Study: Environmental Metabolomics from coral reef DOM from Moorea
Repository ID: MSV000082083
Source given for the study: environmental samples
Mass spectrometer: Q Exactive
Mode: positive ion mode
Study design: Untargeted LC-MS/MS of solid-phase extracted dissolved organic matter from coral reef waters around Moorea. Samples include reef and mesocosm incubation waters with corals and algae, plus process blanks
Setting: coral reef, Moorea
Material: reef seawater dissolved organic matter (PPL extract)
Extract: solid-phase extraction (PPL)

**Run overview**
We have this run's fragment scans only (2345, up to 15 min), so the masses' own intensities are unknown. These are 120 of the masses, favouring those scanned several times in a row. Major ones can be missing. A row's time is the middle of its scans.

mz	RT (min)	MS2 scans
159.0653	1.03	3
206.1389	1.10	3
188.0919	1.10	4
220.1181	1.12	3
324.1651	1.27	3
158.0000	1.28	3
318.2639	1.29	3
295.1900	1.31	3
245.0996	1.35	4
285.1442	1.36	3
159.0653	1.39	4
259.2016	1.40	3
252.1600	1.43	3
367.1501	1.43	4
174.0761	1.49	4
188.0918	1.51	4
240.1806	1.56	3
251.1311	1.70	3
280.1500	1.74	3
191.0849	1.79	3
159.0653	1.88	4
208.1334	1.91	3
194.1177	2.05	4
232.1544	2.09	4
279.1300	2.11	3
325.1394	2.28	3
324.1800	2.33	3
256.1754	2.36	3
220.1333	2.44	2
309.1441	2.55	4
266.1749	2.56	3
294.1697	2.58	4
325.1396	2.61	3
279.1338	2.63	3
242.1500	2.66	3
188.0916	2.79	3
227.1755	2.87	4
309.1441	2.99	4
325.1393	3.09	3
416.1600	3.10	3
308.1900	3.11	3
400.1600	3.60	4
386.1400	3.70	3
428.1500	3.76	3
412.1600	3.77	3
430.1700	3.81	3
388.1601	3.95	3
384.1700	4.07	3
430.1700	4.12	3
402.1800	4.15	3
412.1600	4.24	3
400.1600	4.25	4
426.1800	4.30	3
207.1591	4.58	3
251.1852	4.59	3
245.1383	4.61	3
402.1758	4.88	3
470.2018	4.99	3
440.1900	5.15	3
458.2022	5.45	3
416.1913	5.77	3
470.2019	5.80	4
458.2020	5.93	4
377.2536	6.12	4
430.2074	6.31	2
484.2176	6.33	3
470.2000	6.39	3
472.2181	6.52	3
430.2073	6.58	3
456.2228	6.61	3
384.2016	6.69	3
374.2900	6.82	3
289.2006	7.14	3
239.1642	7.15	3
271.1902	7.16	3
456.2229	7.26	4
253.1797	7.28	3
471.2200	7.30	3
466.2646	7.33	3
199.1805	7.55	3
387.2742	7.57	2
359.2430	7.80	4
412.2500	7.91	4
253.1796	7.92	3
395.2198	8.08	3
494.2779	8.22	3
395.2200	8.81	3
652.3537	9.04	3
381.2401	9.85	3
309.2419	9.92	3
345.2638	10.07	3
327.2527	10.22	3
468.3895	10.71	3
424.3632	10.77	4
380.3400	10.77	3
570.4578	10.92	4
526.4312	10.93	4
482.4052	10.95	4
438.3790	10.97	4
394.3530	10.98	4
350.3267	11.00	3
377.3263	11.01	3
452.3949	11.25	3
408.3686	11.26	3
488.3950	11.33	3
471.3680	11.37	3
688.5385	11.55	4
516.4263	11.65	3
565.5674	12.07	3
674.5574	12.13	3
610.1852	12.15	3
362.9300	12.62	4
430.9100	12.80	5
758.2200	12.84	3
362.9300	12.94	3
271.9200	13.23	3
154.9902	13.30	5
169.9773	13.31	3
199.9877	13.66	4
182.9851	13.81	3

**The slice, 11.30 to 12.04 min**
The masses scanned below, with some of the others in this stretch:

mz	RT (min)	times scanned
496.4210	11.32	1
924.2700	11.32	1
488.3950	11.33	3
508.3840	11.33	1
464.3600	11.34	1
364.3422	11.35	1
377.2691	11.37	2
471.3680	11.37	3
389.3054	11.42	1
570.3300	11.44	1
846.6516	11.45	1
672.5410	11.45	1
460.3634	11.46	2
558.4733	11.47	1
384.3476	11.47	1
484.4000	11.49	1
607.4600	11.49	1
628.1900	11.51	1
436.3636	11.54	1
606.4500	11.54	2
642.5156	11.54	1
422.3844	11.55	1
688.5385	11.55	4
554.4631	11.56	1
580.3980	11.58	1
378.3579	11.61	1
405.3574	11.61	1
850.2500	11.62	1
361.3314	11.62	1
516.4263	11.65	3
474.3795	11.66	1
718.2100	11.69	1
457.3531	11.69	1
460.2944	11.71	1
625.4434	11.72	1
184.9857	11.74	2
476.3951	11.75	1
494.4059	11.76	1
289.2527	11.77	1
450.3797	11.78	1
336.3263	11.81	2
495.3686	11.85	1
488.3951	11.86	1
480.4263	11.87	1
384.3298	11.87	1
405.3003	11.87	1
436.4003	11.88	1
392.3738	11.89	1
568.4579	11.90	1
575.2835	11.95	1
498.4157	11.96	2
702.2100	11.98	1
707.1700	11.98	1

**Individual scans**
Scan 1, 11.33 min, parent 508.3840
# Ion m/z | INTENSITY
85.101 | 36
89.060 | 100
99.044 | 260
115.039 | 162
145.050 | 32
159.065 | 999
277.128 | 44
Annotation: Likely formula C26H50O8 ([M+NH4]+, ion C26H54NO8+). Class: Carboxylic acids and derivatives.
Structure candidates for C26H50O8 [M+NH4]+, most likely first:
  CCCCCCCCCCCCCOCCOCCOCCOCCOC(=O)CCC(=O)OC (in silico) 19%
  none of these 81%
Assigned peaks:
  89.060 C4H9O2+
  99.044 C5H7O2+
  115.039 C5H7O3+
  159.065 C7H11O4+
  277.128 C12H21O7+

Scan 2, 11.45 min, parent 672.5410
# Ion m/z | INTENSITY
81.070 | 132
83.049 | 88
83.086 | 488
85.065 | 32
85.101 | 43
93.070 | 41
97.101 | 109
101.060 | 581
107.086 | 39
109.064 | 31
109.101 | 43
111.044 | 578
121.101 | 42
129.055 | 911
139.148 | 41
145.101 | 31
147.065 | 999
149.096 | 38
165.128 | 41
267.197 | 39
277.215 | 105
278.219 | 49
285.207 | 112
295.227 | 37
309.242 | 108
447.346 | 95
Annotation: Best ion formula, uncertain: C38H74NO8+.
Assigned peaks:
  81.070 C6H9+
  83.049 C5H7O+
  83.086 C6H11+
  85.101 C6H13+
  93.070 C7H9+
  97.101 C7H13+
  101.060 C5H9O2+
  109.101 C8H13+
  111.044 C6H7O2+
  121.101 C9H13+
  129.055 C6H9O3+
  139.148 C10H19+
  147.065 C6H11O4+
  165.128 C11H17O+
  277.215 C18H29O2+
  285.207 C16H29O4+
  309.242 C19H33O3+

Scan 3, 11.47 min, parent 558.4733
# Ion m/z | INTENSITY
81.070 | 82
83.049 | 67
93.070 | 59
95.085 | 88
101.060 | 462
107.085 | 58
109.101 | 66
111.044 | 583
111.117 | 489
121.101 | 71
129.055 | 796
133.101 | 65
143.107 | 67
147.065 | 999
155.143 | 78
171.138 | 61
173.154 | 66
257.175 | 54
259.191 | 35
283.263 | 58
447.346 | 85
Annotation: Best ion formula, uncertain: C32H64NO6+.
Assigned peaks:
  81.070 C6H9+
  83.049 C5H7O+
  93.070 C7H9+
  95.085 C7H11+
  101.060 C5H9O2+
  107.085 C8H11+
  109.101 C8H13+
  111.044 C6H7O2+
  111.117 C8H15+
  121.101 C9H13+
  129.055 C6H9O3+
  133.101 C10H13+
  143.107 C8H15O2+
  147.065 C6H11O4+
  155.143 C10H19O+
  171.138 C10H19O2+
  173.154 C10H21O2+
  257.175 C14H25O4+
  283.263 C18H35O2+

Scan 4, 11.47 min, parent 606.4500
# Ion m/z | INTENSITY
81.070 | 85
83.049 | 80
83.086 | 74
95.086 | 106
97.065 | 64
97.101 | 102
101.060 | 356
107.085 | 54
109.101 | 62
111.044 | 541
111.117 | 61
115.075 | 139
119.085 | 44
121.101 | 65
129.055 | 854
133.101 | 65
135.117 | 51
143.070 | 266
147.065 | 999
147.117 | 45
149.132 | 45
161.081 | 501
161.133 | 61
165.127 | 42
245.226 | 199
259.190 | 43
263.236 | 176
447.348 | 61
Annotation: Tentative formulas, best first: C32H65NO7P+ 0.62; C39H60NO4+ 0.08. If right, neutral C32H64NO7P, [M+H]+. If C32H65NO7P+: assigned ions: 263.236 C18H31O+, 259.190 C14H27O4+, 245.226 C18H29+, 165.127 C11H17O+, 161.133 C12H17+, 161.081 C7H13O4+, 149.132 C11H17+, 147.117 C11H15+, 147.065 C6H11O4+, 143.070 C7H11O3+, 135.117 C10H15+, 133.101 C10H13+, 129.055 C6H9O3+, 121.101 C9H13+, 119.085 C9H11+, 115.075 C6H11O2+, 111.117 C8H15+, 111.044 C6H7O2+, 109.101 C8H13+, 107.085 C8H11+, 101.060 C5H9O2+, 97.101 C7H13+, 97.065 C6H9O+, 95.086 C7H11+, 83.086 C6H11+, 83.049 C5H7O+, 81.070 C6H9+. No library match.

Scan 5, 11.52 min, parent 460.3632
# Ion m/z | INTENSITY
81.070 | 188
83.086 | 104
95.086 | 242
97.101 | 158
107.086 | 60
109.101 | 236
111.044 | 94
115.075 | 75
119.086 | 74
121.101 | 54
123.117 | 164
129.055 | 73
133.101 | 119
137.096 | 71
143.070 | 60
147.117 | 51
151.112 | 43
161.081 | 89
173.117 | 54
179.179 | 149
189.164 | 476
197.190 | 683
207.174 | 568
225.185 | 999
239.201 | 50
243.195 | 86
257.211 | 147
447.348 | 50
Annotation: Likely formula C25H46O6 ([M+NH4]+, ion C25H50NO6+).
Assigned peaks:
  81.070 C6H9+
  83.086 C6H11+
  95.086 C7H11+
  97.101 C7H13+
  107.086 C8H11+
  109.101 C8H13+
  111.044 C6H7O2+
  115.075 C6H11O2+
  119.086 C9H11+
  121.101 C9H13+
  123.117 C9H15+
  129.055 C6H9O3+
  133.101 C10H13+
  137.096 C9H13O+
  143.070 C7H11O3+
  147.117 C11H15+
  151.112 C10H15O+
  161.081 C7H13O4+
  173.117 C9H17O3+
  179.179 C13H23+
  189.164 C14H21+
  197.190 C13H25O+
  207.174 C14H23O+
  225.185 C14H25O2+
  239.201 C15H27O2+
  243.195 C14H27O3+
  257.211 C15H29O3+

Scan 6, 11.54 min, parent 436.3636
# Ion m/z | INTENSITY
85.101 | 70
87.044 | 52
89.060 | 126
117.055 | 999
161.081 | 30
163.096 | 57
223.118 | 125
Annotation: Likely formula C23H46O6 ([M+NH4]+, ion C23H50NO6+).
Structure candidates for C23H46O6 [M+NH4]+, most likely first:
  CCCCCCCCCCCCCCOCCOCCOCCOCC(=O)OC (in silico) 20%
  none of these 80%
Assigned peaks:
  85.101 C6H13+
  87.044 C4H7O2+
  117.055 C5H9O3+
  163.096 C7H15O4+
  223.118 C9H19O6+

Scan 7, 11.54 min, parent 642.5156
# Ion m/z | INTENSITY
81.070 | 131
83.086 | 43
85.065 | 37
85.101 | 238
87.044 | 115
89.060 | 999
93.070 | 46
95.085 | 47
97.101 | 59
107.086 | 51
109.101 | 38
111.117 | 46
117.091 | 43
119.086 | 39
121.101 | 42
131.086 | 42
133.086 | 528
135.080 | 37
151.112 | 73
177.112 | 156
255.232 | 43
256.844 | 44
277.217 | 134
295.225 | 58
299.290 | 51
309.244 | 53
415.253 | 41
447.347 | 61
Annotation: Likely formula C33H68O10 ([M+NH4]+, ion C33H72NO10+). Class: Organooxygen compounds.
Structure candidates for C33H68O10 [M+NH4]+, most likely first:
  CCCCCCCCCCCCCCCOCCOCCOCCOCCOCCOCCOCCOCCOCCO 48%
  none of these 52%
Assigned peaks:
  81.070 C6H9+
  83.086 C6H11+
  85.101 C6H13+
  87.044 C4H7O2+
  89.060 C4H9O2+
  93.070 C7H9+
  95.085 C7H11+
  97.101 C7H13+
  107.086 C8H11+
  111.117 C8H15+
  117.091 C6H13O2+
  121.101 C9H13+
  131.086 C10H11+
  133.086 C6H13O3+
  151.112 C10H15O+
  177.112 C8H17O4+
  255.232 C16H31O2+
  277.217 C18H29O2+
  415.253 C18H39O10+

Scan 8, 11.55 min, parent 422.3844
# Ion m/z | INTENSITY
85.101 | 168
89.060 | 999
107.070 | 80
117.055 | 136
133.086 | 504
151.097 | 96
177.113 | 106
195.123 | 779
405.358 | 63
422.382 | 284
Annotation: Likely formula C23H48O5 ([M+NH4]+, ion C23H52NO5+).
Structure candidates for C23H48O5 [M+NH4]+, most likely first:
  2-[2-[2-(2-pentadecoxyethoxy)ethoxy]ethoxy]ethanol, CCCCCCCCCCCCCCCOCCOCCOCCOCCO 48%
  none of these 52%
Assigned peaks:
  85.101 C6H13+
  107.070 C4H11O3+
  117.055 C5H9O3+
  151.097 C6H15O4+
  195.123 C8H19O5+
  405.358 C23H49O5+ (NH3 lost)
  422.382 C23H52NO5+ precursor

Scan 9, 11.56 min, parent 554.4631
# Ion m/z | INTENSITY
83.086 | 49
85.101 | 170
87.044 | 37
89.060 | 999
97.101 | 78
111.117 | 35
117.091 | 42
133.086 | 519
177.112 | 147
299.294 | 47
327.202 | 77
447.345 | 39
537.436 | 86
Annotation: Likely formula C29H60O8 ([M+NH4]+, ion C29H64NO8+). Class: Organooxygen compounds.
Structure candidates for C29H60O8 [M+NH4]+, most likely first:
  CCCCCCCCCCCCCCCOCCOCCOCCOCCOCCOCCOCCO 48%
  none of these 52%
Assigned peaks:
  83.086 C6H11+
  85.101 C6H13+
  97.101 C7H13+
  117.091 C6H13O2+
  299.294 C19H39O2+
  327.202 C14H31O8+
  537.436 C29H61O8+ (NH3 lost)

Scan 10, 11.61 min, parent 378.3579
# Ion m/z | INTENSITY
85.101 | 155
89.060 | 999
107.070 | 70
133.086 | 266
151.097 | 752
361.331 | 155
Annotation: Tentatively 2-[2-(2-pentadecoxyethoxy)ethoxy]ethanol, CCCCCCCCCCCCCCCOCCOCCOCCO or a related isomer (C21H44O4, [M+NH4]+). Class: Organooxygen compounds.
Assigned peaks:
  85.101 C6H13+
  107.070 C4H11O3+
  151.097 C6H15O4+
  361.331 C21H45O4+ (NH3 lost)

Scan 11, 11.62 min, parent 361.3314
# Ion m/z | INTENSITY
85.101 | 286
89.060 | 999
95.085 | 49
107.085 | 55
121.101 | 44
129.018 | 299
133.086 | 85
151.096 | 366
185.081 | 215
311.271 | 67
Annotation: Comes out with scan 10, and together they fit one molecule, C21H44O4, as [M+NH4]+ there and [M+H]+ here. That would make the ion C21H45O4+.
Assigned peaks:
  85.101 C6H13+
  95.085 C7H11+
  107.085 C8H11+
  121.101 C9H13+
  151.096 C6H15O4+

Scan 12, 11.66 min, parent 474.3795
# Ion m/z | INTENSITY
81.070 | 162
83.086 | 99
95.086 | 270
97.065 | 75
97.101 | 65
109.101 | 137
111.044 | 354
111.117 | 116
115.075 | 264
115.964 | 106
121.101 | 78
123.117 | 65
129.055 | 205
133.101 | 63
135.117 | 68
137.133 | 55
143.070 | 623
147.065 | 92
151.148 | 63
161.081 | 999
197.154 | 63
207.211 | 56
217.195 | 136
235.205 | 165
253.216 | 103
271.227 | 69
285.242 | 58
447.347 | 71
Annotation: Likely formula C26H48O6 ([M+NH4]+, ion C26H52NO6+). Class: Fatty Acyls.
Assigned peaks:
  81.070 C6H9+
  83.086 C6H11+
  95.086 C7H11+
  97.065 C6H9O+
  97.101 C7H13+
  109.101 C8H13+
  111.044 C6H7O2+
  111.117 C8H15+
  115.075 C6H11O2+
  121.101 C9H13+
  123.117 C9H15+
  129.055 C6H9O3+
  133.101 C10H13+
  135.117 C10H15+
  137.133 C10H17+
  143.070 C7H11O3+
  147.065 C6H11O4+
  151.148 C11H19+
  161.081 C7H13O4+
  197.154 C12H21O2+
  207.211 C15H27+
  217.195 C16H25+
  235.205 C16H27O+
  253.216 C16H29O2+
  271.227 C16H31O3+
  285.242 C17H33O3+

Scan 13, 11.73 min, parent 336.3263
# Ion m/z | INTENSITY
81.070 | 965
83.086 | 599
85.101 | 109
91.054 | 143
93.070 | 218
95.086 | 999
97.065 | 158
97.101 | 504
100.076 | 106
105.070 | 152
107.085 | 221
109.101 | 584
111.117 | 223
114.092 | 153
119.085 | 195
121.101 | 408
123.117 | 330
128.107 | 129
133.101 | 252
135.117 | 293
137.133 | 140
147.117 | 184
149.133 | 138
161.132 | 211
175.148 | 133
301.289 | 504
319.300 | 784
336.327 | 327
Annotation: Likely formula C22H41NO ([M+H]+, ion C22H42NO+).
Assigned peaks:
  81.070 C6H9+
  83.086 C6H11+
  85.101 C6H13+
  91.054 C7H7+
  93.070 C7H9+
  95.086 C7H11+
  97.065 C6H9O+
  97.101 C7H13+
  100.076 C5H10NO+
  105.070 C8H9+
  107.085 C8H11+
  109.101 C8H13+
  111.117 C8H15+
  114.092 C6H12NO+
  119.085 C9H11+
  121.101 C9H13+
  123.117 C9H15+
  128.107 C7H14NO+
  133.101 C10H13+
  135.117 C10H15+
  137.133 C10H17+
  147.117 C11H15+
  149.133 C11H17+
  161.132 C12H17+
  175.148 C13H19+
  301.289 C22H37+ (H2O + NH3 lost)
  319.300 C22H39O+ (NH3 lost)
  336.327 C22H42NO+ precursor

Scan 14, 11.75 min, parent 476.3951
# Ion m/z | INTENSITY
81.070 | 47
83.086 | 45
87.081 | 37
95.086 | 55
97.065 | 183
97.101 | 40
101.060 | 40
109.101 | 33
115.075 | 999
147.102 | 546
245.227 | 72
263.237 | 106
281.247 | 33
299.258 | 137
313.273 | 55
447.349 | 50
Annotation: Likely formula C26H50O6 ([M+NH4]+, ion C26H54NO6+). Class: Fatty Acyls.
Assigned peaks:
  81.070 C6H9+
  83.086 C6H11+
  95.086 C7H11+
  97.065 C6H9O+
  101.060 C5H9O2+
  115.075 C6H11O2+
  147.102 C7H15O3+
  245.227 C18H29+
  299.258 C18H35O3+
  313.273 C19H37O3+

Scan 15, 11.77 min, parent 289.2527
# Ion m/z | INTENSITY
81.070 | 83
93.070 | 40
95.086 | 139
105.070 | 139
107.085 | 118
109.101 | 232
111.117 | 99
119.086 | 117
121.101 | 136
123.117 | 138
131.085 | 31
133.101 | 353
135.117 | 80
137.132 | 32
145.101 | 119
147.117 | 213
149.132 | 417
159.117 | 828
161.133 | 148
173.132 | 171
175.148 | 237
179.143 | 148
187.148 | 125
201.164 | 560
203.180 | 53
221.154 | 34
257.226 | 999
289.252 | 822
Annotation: Ion formula C20H33O+; adduct and structure open.
Assigned peaks:
  81.070 C6H9+
  93.070 C7H9+
  95.086 C7H11+
  105.070 C8H9+
  107.085 C8H11+
  109.101 C8H13+
  111.117 C8H15+
  119.086 C9H11+
  121.101 C9H13+
  123.117 C9H15+
  133.101 C10H13+
  135.117 C10H15+
  145.101 C11H13+
  147.117 C11H15+
  149.132 C11H17+
  159.117 C12H15+
  161.133 C12H17+
  173.132 C13H17+
  175.148 C13H19+
  179.143 C12H19O+
  187.148 C14H19+
  201.164 C15H21+ (C5H12O lost)
  203.180 C15H23+ (C5H10O lost)
  257.226 C19H29+ (CH4O lost)
  289.252 C20H33O+ precursor

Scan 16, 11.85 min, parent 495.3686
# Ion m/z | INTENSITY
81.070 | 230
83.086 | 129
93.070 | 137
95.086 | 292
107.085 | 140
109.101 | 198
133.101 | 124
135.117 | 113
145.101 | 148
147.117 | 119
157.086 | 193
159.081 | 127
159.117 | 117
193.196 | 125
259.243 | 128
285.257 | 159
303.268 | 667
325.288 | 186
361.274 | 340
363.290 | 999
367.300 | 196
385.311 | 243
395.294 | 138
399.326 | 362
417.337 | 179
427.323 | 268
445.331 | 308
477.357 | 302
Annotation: Ion formula C29H51O6+; adduct and structure open.
Assigned peaks:
  81.070 C6H9+
  83.086 C6H11+
  93.070 C7H9+
  95.086 C7H11+
  107.085 C8H11+
  109.101 C8H13+
  133.101 C10H13+
  135.117 C10H15+
  145.101 C11H13+
  147.117 C11H15+
  157.086 C8H13O3+
  159.081 C11H11O+
  159.117 C12H15+
  193.196 C14H25+
  259.243 C19H31+
  285.257 C21H33+
  303.268 C21H35O+
  361.274 C23H37O3+
  363.290 C23H39O3+
  367.300 C26H39O+
  385.311 C26H41O2+
  395.294 C27H39O2+
  399.326 C27H43O2+
  417.337 C27H45O3+ (C2H6O3 lost)
  445.331 C28H45O4+
  477.357 C29H49O5+ (H2O lost)

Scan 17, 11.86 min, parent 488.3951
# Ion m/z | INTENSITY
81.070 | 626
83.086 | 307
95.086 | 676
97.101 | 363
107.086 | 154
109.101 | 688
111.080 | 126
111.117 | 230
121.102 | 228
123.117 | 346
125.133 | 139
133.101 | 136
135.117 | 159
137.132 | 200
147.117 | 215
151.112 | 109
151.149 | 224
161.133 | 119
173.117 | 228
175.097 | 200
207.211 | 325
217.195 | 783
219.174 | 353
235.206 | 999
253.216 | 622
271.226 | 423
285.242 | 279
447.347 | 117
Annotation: Ion formula C27H54NO6+; adduct and structure open.
Assigned peaks:
  81.070 C6H9+
  83.086 C6H11+
  95.086 C7H11+
  97.101 C7H13+
  107.086 C8H11+
  109.101 C8H13+
  111.080 C7H11O+
  111.117 C8H15+
  121.102 C9H13+
  123.117 C9H15+
  125.133 C9H17+
  133.101 C10H13+
  135.117 C10H15+
  137.132 C10H17+
  147.117 C11H15+
  151.112 C10H15O+
  151.149 C11H19+
  161.133 C12H17+
  173.117 C9H17O3+
  175.097 C8H15O4+
  207.211 C15H27+
  217.195 C16H25+
  219.174 C15H23O+
  235.206 C16H27O+
  253.216 C16H29O2+
  271.226 C16H31O3+
  285.242 C17H33O3+

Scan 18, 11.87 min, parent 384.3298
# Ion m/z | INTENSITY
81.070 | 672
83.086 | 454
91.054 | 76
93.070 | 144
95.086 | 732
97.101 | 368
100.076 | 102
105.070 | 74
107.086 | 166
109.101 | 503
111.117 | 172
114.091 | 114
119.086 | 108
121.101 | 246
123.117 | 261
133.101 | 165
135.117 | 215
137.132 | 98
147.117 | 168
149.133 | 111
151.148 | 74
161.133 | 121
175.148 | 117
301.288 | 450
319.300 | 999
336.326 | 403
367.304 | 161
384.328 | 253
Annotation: Likely formula C23H45NOS ([M+H]+, ion C23H46NOS+).
Assigned peaks:
  81.070 C6H9+
  83.086 C6H11+
  91.054 C7H7+
  93.070 C7H9+
  95.086 C7H11+
  97.101 C7H13+
  100.076 C5H10NO+
  105.070 C8H9+
  107.086 C8H11+
  109.101 C8H13+
  111.117 C8H15+
  114.091 C6H12NO+
  119.086 C9H11+
  121.101 C9H13+
  123.117 C9H15+
  133.101 C10H13+
  135.117 C10H15+
  137.132 C10H17+
  147.117 C11H15+
  149.133 C11H17+
  151.148 C11H19+
  161.133 C12H17+
  175.148 C13H19+
  301.288 C22H37+
  319.300 C22H39O+
  336.326 C22H42NO+ (CH4S lost)
  367.304 C23H43OS+ (NH3 lost)
  384.328 C23H46NOS+ precursor

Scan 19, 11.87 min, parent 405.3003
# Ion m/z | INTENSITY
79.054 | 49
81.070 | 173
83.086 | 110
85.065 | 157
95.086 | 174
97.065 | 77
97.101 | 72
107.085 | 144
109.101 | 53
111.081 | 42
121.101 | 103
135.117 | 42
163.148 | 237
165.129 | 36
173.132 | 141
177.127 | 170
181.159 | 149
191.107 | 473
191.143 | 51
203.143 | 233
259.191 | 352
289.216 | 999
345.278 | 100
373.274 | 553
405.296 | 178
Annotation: Ion formula C25H41O4+; adduct and structure open.
Assigned peaks:
  79.054 C6H7+
  81.070 C6H9+
  83.086 C6H11+
  85.065 C5H9O+
  95.086 C7H11+
  97.065 C6H9O+
  97.101 C7H13+
  107.085 C8H11+
  109.101 C8H13+
  111.081 C7H11O+
  121.101 C9H13+
  135.117 C10H15+
  163.148 C12H19+
  173.132 C13H17+
  177.127 C12H17O+
  181.159 C12H21O+
  191.107 C12H15O2+
  191.143 C13H19O+
  203.143 C14H19O+
  259.191 C14H27O4+
  289.216 C19H29O2+
  345.278 C23H37O2+ (C2H4O2 lost)
  373.274 C24H37O3+ (CH4O lost)
  405.296 C25H41O4+ precursor

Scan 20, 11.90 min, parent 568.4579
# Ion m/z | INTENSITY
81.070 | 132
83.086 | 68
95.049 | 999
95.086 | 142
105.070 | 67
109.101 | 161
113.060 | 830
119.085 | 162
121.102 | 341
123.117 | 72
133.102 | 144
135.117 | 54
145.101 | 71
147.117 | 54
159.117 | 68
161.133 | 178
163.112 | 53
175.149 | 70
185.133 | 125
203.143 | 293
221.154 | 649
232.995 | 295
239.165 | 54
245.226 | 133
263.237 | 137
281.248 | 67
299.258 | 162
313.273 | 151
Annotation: Likely formula C33H58O6 ([M+NH4]+, ion C33H62NO6+).
Assigned peaks:
  81.070 C6H9+
  83.086 C6H11+
  95.049 C6H7O+
  95.086 C7H11+
  105.070 C8H9+
  109.101 C8H13+
  113.060 C6H9O2+
  119.085 C9H11+
  121.102 C9H13+
  123.117 C9H15+
  133.102 C10H13+
  135.117 C10H15+
  145.101 C11H13+
  147.117 C11H15+
  159.117 C12H15+
  161.133 C12H17+
  163.112 C11H15O+
  175.149 C13H19+
  185.133 C14H17+
  203.143 C14H19O+
  221.154 C14H21O2+
  245.226 C18H29+
  263.237 C18H31O+
  281.248 C18H33O2+
  299.258 C18H35O3+
  313.273 C19H37O3+

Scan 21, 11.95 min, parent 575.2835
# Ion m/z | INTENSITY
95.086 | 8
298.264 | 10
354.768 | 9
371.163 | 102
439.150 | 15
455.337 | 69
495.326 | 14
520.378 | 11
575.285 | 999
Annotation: Precursor loses SO3 to 495.326. By mass alone: 95.086 C7H11+. No confident formula. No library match.

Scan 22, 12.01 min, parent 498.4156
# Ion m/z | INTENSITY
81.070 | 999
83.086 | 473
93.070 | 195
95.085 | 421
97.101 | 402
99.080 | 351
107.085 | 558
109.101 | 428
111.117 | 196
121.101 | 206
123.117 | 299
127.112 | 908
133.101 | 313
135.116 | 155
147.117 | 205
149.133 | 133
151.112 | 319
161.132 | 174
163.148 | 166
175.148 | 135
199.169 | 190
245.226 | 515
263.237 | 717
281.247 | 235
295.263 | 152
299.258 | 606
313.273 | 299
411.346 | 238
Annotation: Likely formula C29H52O5 ([M+NH4]+, ion C29H56NO5+).
Assigned peaks:
  81.070 C6H9+
  83.086 C6H11+
  93.070 C7H9+
  95.085 C7H11+
  97.101 C7H13+
  99.080 C6H11O+
  107.085 C8H11+
  109.101 C8H13+
  111.117 C8H15+
  121.101 C9H13+
  123.117 C9H15+
  127.112 C8H15O+
  133.101 C10H13+
  135.116 C10H15+
  147.117 C11H15+
  149.133 C11H17+
  151.112 C10H15O+
  161.132 C12H17+
  163.148 C12H19+
  175.148 C13H19+
  199.169 C12H23O2+
  245.226 C18H29+
  263.237 C18H31O+
  281.247 C18H33O2+
  295.263 C19H35O2+
  299.258 C18H35O3+
  313.273 C19H37O3+
  411.346 C25H47O4+ (C4H9NO lost)

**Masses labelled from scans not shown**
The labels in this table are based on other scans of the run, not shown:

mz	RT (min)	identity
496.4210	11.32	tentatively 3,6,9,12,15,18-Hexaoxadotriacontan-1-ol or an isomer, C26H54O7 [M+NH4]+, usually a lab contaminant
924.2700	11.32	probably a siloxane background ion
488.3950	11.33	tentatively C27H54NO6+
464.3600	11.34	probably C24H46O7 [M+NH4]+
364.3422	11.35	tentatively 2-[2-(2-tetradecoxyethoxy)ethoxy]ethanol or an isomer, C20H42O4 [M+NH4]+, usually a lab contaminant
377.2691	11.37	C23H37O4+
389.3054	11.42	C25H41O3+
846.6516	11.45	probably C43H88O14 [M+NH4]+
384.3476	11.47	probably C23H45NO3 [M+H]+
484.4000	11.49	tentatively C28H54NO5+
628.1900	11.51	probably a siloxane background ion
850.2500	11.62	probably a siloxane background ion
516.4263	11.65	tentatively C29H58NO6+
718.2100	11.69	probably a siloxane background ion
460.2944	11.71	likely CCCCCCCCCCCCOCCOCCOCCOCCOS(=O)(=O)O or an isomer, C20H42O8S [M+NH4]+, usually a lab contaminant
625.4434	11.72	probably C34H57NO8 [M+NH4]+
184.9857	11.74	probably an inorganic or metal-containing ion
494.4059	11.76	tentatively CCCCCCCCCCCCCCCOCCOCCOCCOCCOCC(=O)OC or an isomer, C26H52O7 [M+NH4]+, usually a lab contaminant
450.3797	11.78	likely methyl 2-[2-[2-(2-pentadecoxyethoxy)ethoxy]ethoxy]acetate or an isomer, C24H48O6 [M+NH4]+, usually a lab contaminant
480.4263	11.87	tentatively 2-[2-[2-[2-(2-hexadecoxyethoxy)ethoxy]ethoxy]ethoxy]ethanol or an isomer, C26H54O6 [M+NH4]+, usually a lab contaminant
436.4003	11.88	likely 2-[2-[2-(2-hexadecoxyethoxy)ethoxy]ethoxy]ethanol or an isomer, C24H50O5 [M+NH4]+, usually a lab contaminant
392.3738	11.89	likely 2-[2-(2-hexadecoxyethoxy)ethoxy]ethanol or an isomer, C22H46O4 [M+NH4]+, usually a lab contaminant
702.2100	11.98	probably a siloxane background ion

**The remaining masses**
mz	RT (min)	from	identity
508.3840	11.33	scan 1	probably C26H50O8 [M+NH4]+
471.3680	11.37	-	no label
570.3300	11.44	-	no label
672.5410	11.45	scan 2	tentatively C38H74NO8+
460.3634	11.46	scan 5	probably C25H46O6 [M+NH4]+
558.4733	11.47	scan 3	tentatively C32H64NO6+
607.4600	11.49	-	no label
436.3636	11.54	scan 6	probably C23H46O6 [M+NH4]+
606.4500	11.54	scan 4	no label
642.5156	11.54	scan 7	probably C33H68O10 [M+NH4]+, in a PEG-type series, so probably a contaminant
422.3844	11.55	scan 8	probably C23H48O5 [M+NH4]+, in a PEG-type series, so probably a contaminant
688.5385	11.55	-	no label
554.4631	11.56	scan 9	probably C29H60O8 [M+NH4]+, in a PEG-type series, so probably a contaminant
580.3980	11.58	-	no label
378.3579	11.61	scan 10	tentatively 2-[2-(2-pentadecoxyethoxy)ethoxy]ethanol or an isomer, C21H44O4 [M+NH4]+, usually a lab contaminant
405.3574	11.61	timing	probably [M+H]+ of the molecule that gives 422.3844 (C23H48O5), in a PEG-type series, so probably a contaminant
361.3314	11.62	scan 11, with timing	probably [M+H]+ of the molecule that gives 378.3579 (tentatively 2-[2-(2-pentadecoxyethoxy)ethoxy]ethanol or an isomer), usually a lab contaminant
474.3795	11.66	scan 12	probably C26H48O6 [M+NH4]+
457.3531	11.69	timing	probably [M+H]+ of the molecule that gives 474.3795 (C26H48O6)
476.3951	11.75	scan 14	probably C26H50O6 [M+NH4]+
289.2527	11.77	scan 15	C20H33O+
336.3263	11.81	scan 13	probably C22H41NO [M+H]+
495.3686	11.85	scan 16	C29H51O6+
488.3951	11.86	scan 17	C27H54NO6+
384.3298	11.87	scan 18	probably C23H45NOS [M+H]+
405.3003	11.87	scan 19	C25H41O4+
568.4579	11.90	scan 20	probably C33H58O6 [M+NH4]+
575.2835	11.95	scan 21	no label
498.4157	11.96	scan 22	probably C29H52O5 [M+NH4]+
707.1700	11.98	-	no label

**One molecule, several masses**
- At 11.55 min, 2 masses probably come from one molecule, C23H48O5, in a PEG-type series, so probably a contaminant: 422.3844 [M+NH4]+ and 405.3574 [M+H]+.
- At 11.61 min, 2 masses probably come from one molecule, tentatively 2-[2-(2-pentadecoxyethoxy)ethoxy]ethanol or an isomer (C21H44O4), usually a lab contaminant: 378.3579 [M+NH4]+ and 361.3314 [M+H]+.
- At 11.66 min, 2 masses probably come from one molecule, C26H48O6: 474.3795 [M+NH4]+ and 457.3531 [M+H]+.